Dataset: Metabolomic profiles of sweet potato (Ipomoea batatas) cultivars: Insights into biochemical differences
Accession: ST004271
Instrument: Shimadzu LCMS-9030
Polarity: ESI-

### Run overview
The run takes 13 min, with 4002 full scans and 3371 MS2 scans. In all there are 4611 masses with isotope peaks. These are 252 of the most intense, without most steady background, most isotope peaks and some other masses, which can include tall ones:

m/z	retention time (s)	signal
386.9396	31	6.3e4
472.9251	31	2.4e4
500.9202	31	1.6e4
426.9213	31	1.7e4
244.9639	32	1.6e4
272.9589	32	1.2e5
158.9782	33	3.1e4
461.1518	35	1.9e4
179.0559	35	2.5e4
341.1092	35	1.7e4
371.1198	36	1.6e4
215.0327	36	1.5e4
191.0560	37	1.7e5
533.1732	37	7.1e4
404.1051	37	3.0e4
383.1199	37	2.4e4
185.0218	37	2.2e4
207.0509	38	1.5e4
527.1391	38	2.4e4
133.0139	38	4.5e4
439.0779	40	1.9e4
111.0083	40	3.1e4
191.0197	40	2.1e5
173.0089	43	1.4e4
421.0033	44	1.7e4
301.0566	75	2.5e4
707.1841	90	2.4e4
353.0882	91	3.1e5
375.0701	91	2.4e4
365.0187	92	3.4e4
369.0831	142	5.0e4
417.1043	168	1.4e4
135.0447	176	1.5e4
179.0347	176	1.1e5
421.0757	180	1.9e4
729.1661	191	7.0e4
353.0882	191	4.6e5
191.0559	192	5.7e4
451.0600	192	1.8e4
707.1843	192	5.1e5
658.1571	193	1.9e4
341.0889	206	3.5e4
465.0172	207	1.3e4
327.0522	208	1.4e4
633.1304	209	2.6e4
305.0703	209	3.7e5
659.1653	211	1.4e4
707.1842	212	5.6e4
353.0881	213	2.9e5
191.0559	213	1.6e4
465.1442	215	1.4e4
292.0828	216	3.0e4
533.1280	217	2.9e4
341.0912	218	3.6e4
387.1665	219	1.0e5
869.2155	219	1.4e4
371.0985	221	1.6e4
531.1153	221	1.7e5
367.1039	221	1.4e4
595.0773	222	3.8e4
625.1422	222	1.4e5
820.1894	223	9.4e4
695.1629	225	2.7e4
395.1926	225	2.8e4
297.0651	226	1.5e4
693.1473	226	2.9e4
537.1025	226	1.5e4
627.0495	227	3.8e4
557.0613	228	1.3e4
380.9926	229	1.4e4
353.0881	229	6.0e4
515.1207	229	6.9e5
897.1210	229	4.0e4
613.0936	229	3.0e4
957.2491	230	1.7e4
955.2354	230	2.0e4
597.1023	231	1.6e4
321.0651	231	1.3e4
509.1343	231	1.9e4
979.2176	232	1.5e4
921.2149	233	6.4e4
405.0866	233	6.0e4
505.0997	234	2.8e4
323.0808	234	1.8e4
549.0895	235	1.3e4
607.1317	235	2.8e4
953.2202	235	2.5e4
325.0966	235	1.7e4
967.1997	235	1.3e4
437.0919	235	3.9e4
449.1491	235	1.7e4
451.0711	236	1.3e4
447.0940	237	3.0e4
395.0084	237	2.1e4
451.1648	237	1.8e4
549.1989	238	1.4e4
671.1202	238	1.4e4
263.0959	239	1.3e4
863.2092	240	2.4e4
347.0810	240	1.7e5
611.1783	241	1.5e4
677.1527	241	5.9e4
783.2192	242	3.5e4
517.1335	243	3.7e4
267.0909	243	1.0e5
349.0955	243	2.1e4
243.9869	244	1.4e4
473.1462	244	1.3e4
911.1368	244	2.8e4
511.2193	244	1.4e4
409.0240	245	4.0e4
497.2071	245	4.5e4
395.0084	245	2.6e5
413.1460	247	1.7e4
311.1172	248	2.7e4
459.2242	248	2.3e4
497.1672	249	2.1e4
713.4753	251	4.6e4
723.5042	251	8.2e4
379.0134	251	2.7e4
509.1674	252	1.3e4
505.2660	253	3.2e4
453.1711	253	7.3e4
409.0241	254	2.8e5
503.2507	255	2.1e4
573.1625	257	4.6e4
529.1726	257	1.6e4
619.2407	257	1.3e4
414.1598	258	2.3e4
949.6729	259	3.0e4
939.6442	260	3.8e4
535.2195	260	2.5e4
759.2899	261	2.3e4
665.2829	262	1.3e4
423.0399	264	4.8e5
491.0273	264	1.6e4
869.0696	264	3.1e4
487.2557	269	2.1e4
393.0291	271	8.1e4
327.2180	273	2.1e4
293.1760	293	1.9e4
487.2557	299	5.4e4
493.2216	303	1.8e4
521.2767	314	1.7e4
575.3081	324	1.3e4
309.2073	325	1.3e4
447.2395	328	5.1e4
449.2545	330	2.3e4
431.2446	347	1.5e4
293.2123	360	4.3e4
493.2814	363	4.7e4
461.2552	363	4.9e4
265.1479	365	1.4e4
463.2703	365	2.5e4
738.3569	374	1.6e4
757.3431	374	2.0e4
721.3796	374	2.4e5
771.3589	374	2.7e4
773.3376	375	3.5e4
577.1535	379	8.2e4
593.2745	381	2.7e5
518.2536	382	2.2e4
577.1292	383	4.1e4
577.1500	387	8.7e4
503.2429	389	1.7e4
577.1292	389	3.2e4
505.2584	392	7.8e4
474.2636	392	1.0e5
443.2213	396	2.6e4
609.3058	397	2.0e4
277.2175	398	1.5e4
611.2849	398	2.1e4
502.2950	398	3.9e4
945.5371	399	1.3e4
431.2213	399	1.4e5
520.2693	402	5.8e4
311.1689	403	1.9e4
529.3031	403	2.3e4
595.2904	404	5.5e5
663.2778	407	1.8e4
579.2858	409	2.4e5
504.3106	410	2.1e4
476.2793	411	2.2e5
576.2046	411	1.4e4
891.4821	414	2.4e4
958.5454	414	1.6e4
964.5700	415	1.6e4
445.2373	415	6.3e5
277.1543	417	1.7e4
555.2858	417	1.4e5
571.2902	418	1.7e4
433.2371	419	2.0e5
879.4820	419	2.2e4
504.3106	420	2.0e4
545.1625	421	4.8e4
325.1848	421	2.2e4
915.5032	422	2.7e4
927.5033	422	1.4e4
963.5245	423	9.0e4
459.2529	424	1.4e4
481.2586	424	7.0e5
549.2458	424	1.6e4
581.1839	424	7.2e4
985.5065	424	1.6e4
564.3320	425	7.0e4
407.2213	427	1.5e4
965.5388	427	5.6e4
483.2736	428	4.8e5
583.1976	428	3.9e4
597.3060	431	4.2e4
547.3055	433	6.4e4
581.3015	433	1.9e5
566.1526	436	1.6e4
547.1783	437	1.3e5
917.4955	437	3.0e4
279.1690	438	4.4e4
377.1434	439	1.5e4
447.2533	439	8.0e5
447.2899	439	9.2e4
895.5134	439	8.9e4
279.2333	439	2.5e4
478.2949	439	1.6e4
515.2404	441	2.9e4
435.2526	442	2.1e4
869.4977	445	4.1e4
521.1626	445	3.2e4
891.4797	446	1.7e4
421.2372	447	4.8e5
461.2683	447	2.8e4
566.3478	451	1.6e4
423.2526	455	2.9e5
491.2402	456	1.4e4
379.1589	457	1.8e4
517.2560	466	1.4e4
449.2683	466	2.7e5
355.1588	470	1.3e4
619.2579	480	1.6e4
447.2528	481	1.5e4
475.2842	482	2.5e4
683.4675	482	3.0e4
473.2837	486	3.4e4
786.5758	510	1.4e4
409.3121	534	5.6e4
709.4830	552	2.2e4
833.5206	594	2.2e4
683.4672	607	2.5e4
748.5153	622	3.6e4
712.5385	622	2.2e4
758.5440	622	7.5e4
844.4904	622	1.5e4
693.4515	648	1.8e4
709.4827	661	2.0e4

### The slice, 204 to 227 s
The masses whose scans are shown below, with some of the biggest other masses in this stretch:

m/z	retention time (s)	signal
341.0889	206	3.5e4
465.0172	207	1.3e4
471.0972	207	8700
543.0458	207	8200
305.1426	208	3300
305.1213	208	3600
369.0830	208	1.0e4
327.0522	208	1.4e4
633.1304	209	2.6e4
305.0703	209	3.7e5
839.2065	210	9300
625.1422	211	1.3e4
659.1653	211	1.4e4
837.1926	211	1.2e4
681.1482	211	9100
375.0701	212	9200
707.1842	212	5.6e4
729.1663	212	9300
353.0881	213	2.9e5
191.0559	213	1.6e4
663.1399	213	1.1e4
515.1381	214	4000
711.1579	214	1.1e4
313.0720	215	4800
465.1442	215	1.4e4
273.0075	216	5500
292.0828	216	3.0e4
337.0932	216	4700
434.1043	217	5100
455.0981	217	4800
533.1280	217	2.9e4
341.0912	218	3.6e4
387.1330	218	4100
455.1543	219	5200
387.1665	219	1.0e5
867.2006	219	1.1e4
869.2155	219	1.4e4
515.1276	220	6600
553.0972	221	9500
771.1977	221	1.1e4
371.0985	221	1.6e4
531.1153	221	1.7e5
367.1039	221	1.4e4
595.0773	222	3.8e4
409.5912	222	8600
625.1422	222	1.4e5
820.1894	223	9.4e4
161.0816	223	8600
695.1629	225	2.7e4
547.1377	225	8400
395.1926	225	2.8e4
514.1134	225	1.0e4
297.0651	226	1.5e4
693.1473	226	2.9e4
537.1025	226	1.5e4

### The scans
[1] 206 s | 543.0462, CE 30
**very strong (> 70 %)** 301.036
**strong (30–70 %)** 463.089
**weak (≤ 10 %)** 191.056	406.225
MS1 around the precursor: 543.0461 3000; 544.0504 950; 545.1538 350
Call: Losses from the precursor: SO3 to 463.089. Ion C21H19O15S-, likely [M-H]- of C21H20O15S; structure open.
Possible structures for C21H20O15S [M-H]- (probability): quercetin 3-glucoside-3'-sulfate, O=c1c(OC2OC(CO)C(O)C(O)C2O)c(-c2ccc(O)c(OS(=O)(=O)O)c2)oc2cc(O)cc(O)c12: 0.35; O=c1c(OC2OC(C(O)CO)C(O)C2O)c(-c2ccc(O)c(O)c2)oc2cc(OS(=O)(=O)O)cc(O)c12: 0.05; O=c1c(OC2OC(C(O)CO)C(O)C2O)c(-c2ccc(OS(=O)(=O)O)c(O)c2)oc2cc(O)cc(O)c12: 0.05; something else: 0.55

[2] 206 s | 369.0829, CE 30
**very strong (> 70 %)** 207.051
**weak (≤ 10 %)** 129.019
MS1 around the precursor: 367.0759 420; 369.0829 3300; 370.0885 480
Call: Assigned ions: 207.051 C7H11O7-, 129.019 C5H5O4-. Ion C16H17O10-, likely [M-H]- of C16H18O10; structure open.
Possible structures for C16H18O10 [M-H]- (probability): O=C(C=Cc1ccc(O)c(O)c1)OC1CC(O)(C(=O)O)C(O)C(O)C1O: 0.12; O=C(C=Cc1ccc(O)c(O)c1)OC1C(O)C(O)CC(O)(C(=O)O)C1O (in silico): 0.06; something else: 0.82

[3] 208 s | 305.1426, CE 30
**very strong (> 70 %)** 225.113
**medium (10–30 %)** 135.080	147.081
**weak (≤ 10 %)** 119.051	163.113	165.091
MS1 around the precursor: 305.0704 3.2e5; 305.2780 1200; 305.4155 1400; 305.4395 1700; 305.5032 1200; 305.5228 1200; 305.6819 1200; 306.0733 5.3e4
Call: Low-mass fragments fit 163.113 C11H15O-. Ranked ion formulas (unconfirmed): C14H25O5S-, score 0.18. The spectrum may be mixed.

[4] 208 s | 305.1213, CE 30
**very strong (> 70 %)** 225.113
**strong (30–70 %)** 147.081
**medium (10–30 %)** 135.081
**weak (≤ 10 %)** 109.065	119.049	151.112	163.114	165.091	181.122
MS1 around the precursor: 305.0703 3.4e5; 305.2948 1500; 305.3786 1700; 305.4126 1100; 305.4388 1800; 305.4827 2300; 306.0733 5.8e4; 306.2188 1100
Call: Likely multiply charged ion. Another ion of the same compound would help confirm this. The spectrum may be mixed.

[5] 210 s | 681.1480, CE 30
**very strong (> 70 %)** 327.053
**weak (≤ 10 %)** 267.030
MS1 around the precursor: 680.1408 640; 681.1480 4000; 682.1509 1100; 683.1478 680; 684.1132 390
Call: Best ion formula, uncertain: C33H29O16-. This scan alone may not settle the call.

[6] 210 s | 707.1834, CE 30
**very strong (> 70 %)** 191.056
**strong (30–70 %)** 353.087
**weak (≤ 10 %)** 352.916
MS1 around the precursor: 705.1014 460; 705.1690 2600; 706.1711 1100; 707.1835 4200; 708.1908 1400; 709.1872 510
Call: Fragment formulas: 353.087 C16H17O9-, 191.056 C7H11O6-. Best ion formula, uncertain: C32H35O18-.

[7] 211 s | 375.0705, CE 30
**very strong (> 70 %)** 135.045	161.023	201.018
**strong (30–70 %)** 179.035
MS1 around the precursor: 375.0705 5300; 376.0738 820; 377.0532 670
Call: Likely Chlorogenic Acid, O=C(C=Cc1ccc(O)c(O)c1)OC1CC(O)(C(=O)O)CC(O)C1O (C16H18O9, [M+Na-2H]-). Another ion of the same compound would help confirm this.

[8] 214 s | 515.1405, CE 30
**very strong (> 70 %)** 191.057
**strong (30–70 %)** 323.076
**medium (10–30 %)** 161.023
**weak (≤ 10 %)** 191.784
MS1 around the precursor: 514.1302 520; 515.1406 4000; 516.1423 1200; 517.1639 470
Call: Fragments: 323.076 C15H15O8-, 191.057 C7H11O6-. Best ion formula, uncertain: C22H27O14-.

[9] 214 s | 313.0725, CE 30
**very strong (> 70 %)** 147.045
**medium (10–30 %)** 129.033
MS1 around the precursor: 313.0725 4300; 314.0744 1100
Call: Composition C17H13O6-; not identified further. This scan alone may not settle the call.

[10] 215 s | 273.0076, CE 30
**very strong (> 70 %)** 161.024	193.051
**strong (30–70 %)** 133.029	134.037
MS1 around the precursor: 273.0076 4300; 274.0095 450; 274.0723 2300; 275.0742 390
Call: Losses from the precursor: SO3 to 193.051. Fragment formulas: 193.051 C10H9O4-, 161.024 C9H5O3-, 133.029 C8H5O2-. Tentatively methyl 3-(4-hydroxy-3-sulfooxyphenyl)prop-2-enoate, COC(=O)C=Cc1ccc(O)c(OS(=O)(=O)O)c1 or a related isomer (C10H10O7S, [M-H]-).
Possible structures for C10H10O7S [M-H]- (probability): methyl 3-(4-hydroxy-3-sulfooxyphenyl)prop-2-enoate, COC(=O)C=Cc1ccc(O)c(OS(=O)(=O)O)c1: 0.08; methyl 3-(3-hydroxy-4-sulfooxyphenyl)prop-2-enoate, COC(=O)C=Cc1ccc(OS(=O)(=O)O)c(O)c1: 0.06; something else: 0.86

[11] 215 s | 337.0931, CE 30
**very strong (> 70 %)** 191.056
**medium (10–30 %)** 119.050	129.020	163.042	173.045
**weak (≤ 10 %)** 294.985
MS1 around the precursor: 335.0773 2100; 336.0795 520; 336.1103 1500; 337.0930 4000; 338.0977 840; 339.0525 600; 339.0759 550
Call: Fragments: 191.056 C7H11O6-, 173.045 C7H9O5-, 119.050 C8H7O-. Likely O=C(C=Cc1ccc(O)cc1)OC1CC(O)(C(=O)O)CC(O)C1O or a close isomer (C16H18O8, [M-H]-).
Possible structures for C16H18O8 [M-H]- (probability): O=C(C=Cc1ccc(O)cc1)OC1CC(O)(C(=O)O)CC(O)C1O: 0.27; O=C(C=Cc1ccc(O)cc1)OC1(C(=O)O)CC(O)C(O)C(O)C1: 0.13; 4-P-Coumaroylquinic acid, O=C(C=Cc1ccc(O)cc1)OC1C(O)CC(O)(C(=O)O)CC1O: 0.03; O=C(C=Cc1ccc(O)cc1)OC(=O)C1(O)CC(O)C(O)C(O)C1: 0.03; something else: 0.54

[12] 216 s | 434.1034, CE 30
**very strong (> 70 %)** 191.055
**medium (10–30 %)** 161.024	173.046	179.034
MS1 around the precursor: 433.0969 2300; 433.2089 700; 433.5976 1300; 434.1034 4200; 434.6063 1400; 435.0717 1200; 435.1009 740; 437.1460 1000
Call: Likely multiply charged ion. Another ion of the same compound would help confirm this.

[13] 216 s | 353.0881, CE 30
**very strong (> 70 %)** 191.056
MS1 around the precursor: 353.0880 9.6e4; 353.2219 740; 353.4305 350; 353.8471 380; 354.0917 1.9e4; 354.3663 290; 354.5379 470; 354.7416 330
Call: Comes out with scan 7, and together they fit one molecule, C16H18O9, as [M+Na-2H]- there and [M-H]- here. [M-H]-, C16H18O9, O=C(C=Cc1ccc(O)c(O)c1)OC1CC(O)(C(=O)O)CC(O)C1O, Chlorogenic Acid [level 2] No standard was run, so an isomer is possible.

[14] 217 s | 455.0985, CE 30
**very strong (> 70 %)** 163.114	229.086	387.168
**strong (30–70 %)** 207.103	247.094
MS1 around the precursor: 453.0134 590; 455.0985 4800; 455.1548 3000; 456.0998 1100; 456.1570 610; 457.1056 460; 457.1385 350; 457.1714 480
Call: Composition C23H19O10-; not identified further. Another ion of the same compound would help confirm this.

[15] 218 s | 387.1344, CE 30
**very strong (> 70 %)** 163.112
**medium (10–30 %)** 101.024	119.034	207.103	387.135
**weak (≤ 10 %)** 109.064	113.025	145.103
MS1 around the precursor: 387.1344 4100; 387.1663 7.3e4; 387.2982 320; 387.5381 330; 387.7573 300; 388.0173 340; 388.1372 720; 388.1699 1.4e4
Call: Low-mass fragments fit 113.025 C5H5O3-, 101.024 C4H5O3-. Ranked ion formulas (unconfirmed): C15H23N4O6S-, score 0.24. The spectrum may be mixed.

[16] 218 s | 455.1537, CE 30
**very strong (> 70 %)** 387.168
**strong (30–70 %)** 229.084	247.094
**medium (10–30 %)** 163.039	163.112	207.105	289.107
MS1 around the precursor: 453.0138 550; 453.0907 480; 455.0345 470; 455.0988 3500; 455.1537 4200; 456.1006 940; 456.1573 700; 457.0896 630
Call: Composition C19H28NaO11-; not identified further. Another ion of the same compound would help confirm this.

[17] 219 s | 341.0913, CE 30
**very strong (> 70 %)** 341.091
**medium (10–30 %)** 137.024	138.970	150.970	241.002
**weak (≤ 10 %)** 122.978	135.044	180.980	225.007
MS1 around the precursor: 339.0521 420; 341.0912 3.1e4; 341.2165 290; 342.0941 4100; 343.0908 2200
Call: Best ion formula, uncertain: C12H21O9S-.
Possible structures for C12H22O9S [M-H]- (probability): CCC=CCCOC1OC(CO)C(OS(=O)(=O)O)C(O)C1O: 0.16; CCC=CCCOC1OC(CO)C(O)C(O)C1OS(=O)(=O)O (in silico): 0.03; CCC=CCCOC1OC(COS(=O)(=O)O)C(O)C(O)C1O (in silico): 0.03; something else: 0.78

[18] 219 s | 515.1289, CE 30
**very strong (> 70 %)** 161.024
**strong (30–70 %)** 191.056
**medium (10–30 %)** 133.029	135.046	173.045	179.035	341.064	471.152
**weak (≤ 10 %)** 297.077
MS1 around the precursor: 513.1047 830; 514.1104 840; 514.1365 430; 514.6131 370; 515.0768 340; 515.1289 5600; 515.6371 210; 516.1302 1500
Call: Ranked ion formulas (unconfirmed): C17H25F2N4O10S-, score 0.85; C28H23N2O6S-, score 0.08. If right, neutral C17H26F2N4O10S, [M-H]-. If C17H25F2N4O10S-: fragment formulas: 471.152 C16H25F2N4O10-, 133.029 C8H5O2-.

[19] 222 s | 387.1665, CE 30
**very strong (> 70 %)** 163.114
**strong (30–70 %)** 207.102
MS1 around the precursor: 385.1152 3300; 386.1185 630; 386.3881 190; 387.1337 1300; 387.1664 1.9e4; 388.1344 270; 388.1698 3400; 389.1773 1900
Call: Losses from the precursor: C6H12O6 to 207.102. Composition C18H27O9-; not identified further. This scan alone may not settle the call.

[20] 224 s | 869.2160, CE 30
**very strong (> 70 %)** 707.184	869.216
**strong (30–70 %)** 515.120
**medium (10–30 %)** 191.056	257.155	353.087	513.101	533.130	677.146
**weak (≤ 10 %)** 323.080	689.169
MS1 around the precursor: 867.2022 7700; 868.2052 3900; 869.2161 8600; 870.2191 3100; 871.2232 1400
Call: Composition C41H41O21-; not identified further.

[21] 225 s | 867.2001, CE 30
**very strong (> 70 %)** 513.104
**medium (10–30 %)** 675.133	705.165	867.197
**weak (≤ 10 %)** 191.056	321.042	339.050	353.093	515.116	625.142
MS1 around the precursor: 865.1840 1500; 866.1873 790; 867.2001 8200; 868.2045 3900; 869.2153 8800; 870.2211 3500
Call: Best ion formula, uncertain: C41H39O21-.

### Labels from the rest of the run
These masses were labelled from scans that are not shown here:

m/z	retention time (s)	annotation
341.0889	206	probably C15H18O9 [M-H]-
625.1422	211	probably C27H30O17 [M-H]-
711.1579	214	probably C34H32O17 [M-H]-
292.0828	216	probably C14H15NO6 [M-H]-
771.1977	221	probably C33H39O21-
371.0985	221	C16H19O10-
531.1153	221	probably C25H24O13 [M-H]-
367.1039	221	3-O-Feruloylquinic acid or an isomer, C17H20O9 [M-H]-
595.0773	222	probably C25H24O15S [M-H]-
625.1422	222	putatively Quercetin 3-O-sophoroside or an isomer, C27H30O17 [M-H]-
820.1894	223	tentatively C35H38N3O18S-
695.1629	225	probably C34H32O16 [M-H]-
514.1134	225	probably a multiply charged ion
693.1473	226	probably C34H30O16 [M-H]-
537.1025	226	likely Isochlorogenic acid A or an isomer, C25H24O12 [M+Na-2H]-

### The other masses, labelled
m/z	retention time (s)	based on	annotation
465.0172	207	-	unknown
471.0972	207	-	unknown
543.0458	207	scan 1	probably C21H20O15S [M-H]-
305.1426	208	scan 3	unknown
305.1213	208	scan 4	probably a multiply charged ion
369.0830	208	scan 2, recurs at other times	probably C16H18O10 [M-H]- (perhaps background, or a peak's tail)
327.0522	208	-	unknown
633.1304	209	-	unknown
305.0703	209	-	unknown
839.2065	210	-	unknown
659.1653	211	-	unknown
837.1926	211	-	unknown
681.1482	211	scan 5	tentatively C33H29O16-
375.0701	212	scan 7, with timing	probably [M+Na-2H]- of the molecule that gives 353.0881 (putatively Chlorogenic Acid)
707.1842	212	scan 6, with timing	probably [2M-H]- of the molecule that gives 353.0881 (putatively Chlorogenic Acid)
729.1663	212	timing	probably [2M+Na-2H]- of the molecule that gives 353.0881 (putatively Chlorogenic Acid)
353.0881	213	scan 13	putatively Chlorogenic Acid, C16H18O9 [M-H]-
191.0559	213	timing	probably an in-source fragment of the molecule that gives 353.0881 (putatively Chlorogenic Acid)
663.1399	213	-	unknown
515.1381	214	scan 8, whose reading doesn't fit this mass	unknown
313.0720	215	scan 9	probably C17H13O6-
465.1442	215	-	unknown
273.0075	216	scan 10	tentatively methyl 3-(4-hydroxy-3-sulfooxyphenyl)prop-2-enoate or an isomer, C10H10O7S [M-H]-
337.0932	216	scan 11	likely O=C(C=Cc1ccc(O)cc1)OC1CC(O)(C(=O)O)CC(O)C1O or an isomer, C16H18O8 [M-H]-
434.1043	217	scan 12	probably a multiply charged ion
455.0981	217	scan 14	probably C23H19O10-
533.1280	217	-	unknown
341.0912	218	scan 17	tentatively C12H21O9S-
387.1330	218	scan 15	unknown
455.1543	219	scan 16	probably C19H28NaO11-
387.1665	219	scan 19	probably C18H27O9-
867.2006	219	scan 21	tentatively C41H39O21-
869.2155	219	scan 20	C41H41O21-
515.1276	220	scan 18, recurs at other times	unknown (perhaps background, or a peak's tail)
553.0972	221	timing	probably [M+Na-2H]- of the molecule that gives 531.1153 (C25H24O13)
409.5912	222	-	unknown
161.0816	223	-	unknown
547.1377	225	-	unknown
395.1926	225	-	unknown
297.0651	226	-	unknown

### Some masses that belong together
- At 213 s, 5 masses probably come from one molecule, putatively Chlorogenic Acid (C16H18O9): 353.0881 [M-H]-, 375.0701 [M+Na-2H]-, 707.1842 [2M-H]-, 729.1663 [2M+Na-2H]- and 191.0559 fragment.
- At 221 s, 2 masses probably come from one molecule, C25H24O13: 531.1153 [M-H]- and 553.0972 [M+Na-2H]-.